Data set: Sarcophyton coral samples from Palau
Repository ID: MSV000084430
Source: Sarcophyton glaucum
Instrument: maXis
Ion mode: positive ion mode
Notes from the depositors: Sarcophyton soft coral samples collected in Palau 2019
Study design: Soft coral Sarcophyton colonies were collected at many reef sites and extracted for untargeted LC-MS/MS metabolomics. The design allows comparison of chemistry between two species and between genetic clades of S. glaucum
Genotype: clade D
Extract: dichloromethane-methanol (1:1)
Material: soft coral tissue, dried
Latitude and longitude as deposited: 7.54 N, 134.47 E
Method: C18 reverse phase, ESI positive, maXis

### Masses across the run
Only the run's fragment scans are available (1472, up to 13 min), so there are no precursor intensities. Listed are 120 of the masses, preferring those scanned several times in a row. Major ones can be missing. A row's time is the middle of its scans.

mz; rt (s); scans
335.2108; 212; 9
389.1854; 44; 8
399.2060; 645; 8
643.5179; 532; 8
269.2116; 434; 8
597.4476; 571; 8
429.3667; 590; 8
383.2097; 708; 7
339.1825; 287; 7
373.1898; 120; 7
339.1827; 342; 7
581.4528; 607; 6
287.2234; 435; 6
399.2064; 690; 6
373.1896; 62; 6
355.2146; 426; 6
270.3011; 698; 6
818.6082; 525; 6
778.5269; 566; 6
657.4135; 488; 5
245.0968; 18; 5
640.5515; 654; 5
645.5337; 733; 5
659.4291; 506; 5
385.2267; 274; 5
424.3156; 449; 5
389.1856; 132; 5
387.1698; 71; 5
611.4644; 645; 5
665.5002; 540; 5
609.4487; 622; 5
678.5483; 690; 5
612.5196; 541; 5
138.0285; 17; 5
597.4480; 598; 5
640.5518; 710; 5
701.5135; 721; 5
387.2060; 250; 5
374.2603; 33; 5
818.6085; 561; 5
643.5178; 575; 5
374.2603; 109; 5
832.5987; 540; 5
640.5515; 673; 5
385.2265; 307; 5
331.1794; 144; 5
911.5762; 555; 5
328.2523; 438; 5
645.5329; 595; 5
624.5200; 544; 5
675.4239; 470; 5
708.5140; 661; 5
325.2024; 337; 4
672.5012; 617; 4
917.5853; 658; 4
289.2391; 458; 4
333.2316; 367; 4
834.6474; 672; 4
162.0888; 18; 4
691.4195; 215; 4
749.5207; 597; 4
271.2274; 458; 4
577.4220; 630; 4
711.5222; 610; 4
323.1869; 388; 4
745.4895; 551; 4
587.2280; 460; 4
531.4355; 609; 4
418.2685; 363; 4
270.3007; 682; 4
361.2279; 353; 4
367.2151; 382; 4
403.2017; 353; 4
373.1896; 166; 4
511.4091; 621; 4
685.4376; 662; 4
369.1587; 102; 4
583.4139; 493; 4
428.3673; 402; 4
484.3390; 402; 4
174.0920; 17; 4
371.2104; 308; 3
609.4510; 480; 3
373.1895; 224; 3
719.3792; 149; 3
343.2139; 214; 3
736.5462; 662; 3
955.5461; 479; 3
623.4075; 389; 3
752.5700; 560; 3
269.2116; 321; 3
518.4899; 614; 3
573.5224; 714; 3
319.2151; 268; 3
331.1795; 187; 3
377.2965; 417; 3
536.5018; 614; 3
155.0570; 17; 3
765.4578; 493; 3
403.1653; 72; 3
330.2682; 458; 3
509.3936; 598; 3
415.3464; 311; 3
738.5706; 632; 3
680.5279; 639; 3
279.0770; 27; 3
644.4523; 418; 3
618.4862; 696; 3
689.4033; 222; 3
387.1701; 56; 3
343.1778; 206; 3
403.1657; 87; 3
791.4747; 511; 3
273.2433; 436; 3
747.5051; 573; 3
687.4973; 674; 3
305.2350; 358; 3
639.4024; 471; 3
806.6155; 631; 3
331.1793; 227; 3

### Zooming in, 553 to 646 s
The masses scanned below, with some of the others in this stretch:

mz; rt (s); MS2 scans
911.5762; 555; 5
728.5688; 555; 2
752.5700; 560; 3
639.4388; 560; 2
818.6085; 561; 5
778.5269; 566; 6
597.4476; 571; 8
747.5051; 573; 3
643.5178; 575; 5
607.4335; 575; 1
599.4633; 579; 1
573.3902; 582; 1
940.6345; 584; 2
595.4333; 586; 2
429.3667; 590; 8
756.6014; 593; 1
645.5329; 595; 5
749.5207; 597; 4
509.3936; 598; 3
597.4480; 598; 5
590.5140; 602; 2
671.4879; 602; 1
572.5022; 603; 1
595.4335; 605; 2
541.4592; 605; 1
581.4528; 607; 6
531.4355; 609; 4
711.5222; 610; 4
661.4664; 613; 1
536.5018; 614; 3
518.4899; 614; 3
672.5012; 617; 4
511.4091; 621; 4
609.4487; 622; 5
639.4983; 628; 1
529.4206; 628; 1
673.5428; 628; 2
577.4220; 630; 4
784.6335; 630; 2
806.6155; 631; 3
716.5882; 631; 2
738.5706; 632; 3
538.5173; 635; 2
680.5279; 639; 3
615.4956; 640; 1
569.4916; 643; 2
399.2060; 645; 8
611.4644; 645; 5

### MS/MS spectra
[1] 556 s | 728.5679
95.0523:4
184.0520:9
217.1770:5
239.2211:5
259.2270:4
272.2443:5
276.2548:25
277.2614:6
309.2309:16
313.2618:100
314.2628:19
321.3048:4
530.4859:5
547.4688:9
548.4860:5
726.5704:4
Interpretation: Tentatively the lipid HexCer 35:2;O3 (C41H77NO9, [M+H]+).
Peak formulas, by exact mass:
- 259.2270 C15H31O3+
- 309.2309 C18H31NO3+•

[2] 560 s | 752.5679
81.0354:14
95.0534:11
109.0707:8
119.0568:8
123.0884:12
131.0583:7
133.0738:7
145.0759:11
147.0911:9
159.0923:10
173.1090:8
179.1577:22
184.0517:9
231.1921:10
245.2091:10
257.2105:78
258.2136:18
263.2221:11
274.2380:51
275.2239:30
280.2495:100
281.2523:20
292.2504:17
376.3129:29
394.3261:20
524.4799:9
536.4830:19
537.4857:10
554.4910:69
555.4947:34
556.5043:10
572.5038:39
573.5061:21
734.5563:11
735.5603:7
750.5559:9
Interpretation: Neutral losses: H2O to 734.5563, C6H12O6 to 572.5038. Small ions: 145.0759 C9H9N2+.

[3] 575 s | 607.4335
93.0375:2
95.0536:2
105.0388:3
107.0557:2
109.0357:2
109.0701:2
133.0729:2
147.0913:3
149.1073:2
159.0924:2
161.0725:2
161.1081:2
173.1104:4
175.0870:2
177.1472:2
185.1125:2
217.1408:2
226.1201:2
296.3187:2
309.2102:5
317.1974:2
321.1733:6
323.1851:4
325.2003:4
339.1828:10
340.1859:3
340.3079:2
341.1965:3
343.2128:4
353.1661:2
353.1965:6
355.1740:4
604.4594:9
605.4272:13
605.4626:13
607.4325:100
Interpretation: Small ions: 149.1073 C9H13N2+.

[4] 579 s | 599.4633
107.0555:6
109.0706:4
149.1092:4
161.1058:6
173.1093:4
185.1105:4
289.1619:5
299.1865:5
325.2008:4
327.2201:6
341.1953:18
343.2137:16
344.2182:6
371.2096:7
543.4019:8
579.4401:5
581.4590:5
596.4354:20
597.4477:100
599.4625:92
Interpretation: Formula candidates: C33H63N2O7+, score 0.11.

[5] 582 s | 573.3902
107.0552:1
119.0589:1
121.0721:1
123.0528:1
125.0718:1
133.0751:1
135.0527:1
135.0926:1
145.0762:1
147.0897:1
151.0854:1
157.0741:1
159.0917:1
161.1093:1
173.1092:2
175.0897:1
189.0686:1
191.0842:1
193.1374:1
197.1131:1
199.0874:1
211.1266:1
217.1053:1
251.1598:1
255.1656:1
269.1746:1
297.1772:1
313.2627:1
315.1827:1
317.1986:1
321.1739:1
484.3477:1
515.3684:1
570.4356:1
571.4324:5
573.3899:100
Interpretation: Small ions: 145.0762 C9H9N2+.

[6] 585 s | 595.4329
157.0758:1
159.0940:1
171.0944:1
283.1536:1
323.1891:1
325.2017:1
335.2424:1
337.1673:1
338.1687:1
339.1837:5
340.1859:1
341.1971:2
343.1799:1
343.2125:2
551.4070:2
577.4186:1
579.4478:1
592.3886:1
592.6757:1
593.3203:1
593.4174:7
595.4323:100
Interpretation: Formula candidates: C33H59N2O7+, score 0.83. If right, neutral C33H58N2O7, [M+H]+. If C33H59N2O7+: peaks explained: 551.4070 C31H55N2O6+, 343.2125 C18H31O6+, 341.1971 C18H29O6+, 335.2424 C17H35O6+, 325.2017 C18H29O5+, 283.1536 C15H23O5+.

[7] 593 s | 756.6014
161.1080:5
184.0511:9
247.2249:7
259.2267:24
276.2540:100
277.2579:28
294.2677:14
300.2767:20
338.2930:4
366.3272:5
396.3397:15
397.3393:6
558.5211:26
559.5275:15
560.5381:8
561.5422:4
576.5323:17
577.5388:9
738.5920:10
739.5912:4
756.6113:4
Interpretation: Tentative composition C43H82NO9+. This scan alone may not settle the call.
Peak formulas, by exact mass:
- 259.2267 C15H31O3+
- 276.2540 C15H34NO3+
- 396.3397 C28H44O+•
- 559.5275 C34H71O5+
- 560.5381 C37H70NO2+

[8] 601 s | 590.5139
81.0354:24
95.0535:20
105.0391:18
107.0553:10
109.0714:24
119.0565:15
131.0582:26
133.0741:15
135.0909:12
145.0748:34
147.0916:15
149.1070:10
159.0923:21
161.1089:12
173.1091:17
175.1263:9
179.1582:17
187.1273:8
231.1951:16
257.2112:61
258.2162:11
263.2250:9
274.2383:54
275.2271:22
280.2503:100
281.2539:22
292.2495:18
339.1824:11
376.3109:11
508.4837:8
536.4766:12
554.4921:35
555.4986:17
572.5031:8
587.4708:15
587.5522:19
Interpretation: Neutral losses: 2 H2O to 554.4921. Small ions: 149.1070 C9H13N2+.

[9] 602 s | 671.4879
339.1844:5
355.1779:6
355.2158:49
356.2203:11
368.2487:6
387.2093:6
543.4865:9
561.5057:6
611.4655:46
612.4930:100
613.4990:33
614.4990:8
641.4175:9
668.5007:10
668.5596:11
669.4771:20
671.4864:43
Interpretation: Composition C39H68NaO7+; not identified further.

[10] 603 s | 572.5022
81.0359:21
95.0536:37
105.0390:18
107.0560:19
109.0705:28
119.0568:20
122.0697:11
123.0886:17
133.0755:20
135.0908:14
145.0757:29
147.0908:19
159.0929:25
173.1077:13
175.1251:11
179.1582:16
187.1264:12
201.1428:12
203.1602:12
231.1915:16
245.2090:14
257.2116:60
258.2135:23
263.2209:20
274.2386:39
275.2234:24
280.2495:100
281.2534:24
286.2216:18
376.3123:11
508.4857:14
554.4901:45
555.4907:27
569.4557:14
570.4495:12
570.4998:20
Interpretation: Neutral losses: H2O to 554.4901, CH2O2 + H2O to 508.4857. Small ions: 145.0757 C9H9N2+.

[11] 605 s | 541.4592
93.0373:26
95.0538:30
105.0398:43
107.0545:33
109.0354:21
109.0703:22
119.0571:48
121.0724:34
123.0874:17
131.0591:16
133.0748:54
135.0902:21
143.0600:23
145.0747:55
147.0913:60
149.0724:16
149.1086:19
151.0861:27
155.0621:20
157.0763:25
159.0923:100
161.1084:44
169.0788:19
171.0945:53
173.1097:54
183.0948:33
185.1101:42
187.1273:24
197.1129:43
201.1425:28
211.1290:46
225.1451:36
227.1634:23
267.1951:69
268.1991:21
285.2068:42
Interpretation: Small ions: 143.0600 C9H7N2+.

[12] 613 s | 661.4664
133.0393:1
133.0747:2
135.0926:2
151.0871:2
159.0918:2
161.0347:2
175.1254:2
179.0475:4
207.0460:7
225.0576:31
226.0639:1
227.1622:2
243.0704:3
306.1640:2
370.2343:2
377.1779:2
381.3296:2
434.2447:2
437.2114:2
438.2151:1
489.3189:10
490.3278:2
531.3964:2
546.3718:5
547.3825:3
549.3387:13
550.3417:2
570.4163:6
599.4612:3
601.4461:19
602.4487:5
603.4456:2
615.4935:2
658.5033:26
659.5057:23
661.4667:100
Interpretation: Tentative composition C37H66NaO8+.

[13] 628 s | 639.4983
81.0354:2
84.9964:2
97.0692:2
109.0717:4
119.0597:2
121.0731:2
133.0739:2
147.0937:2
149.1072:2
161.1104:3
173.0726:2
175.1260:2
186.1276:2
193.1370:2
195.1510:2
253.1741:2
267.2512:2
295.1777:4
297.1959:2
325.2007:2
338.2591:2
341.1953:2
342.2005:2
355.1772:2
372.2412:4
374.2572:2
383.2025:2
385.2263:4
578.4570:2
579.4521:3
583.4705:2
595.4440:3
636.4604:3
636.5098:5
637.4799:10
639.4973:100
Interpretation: Small ions: 149.1072 C9H13N2+.

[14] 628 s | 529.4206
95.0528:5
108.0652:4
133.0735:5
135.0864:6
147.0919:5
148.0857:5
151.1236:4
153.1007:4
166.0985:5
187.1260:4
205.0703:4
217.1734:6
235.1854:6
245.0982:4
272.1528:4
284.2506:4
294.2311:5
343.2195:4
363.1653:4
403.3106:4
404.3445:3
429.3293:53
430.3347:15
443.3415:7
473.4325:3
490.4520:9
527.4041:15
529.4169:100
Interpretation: Small ions: 151.1236 C9H15N2+, 108.0652 C3H10NO3+.

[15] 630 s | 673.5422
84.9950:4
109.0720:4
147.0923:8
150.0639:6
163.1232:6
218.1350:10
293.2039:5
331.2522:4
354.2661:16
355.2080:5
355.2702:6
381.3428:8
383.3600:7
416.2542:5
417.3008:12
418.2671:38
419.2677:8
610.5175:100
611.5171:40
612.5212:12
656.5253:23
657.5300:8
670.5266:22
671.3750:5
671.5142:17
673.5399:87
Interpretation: Tentative composition C42H73O6+. This scan alone may not settle the call.

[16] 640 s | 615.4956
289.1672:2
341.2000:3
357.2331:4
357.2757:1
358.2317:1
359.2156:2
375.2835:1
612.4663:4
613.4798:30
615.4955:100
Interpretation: Formula candidates: C34H67N2O7+, score 0.08.

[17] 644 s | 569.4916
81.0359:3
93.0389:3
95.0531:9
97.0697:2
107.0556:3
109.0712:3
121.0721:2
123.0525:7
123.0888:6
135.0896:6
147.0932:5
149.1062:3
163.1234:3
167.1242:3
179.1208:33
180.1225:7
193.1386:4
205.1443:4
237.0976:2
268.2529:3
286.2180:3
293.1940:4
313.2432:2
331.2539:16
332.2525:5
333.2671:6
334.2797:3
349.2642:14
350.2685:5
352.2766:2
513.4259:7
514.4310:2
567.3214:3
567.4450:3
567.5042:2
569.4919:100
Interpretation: Small ions: 163.1234 C10H15N2+.

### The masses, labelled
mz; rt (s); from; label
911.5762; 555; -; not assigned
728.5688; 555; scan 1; tentatively HexCer 35:2;O3, C41H77NO9 [M+H]+
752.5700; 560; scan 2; not assigned
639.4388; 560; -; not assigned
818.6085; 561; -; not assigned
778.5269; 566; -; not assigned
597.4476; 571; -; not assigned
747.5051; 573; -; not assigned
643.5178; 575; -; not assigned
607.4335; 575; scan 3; not assigned
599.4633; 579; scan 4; not assigned
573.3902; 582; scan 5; not assigned
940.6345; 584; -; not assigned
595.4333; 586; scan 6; not assigned
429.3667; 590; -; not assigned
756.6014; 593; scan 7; tentatively C43H82NO9+
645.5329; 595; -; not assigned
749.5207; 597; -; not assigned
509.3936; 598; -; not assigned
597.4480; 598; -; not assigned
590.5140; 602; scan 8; not assigned
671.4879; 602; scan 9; probably C39H68NaO7+
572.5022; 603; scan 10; not assigned
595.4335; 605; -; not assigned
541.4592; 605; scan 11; not assigned
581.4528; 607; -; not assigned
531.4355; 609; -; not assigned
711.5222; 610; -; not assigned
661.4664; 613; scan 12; tentatively C37H66NaO8+
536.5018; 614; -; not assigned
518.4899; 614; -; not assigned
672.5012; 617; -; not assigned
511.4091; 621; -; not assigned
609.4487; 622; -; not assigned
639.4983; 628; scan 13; not assigned
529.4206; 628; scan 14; not assigned
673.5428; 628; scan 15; tentatively C42H73O6+
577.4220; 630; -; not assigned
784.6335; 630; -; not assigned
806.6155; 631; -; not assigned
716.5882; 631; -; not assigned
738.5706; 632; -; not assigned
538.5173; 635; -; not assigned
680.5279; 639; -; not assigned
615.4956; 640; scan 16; not assigned
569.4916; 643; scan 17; not assigned
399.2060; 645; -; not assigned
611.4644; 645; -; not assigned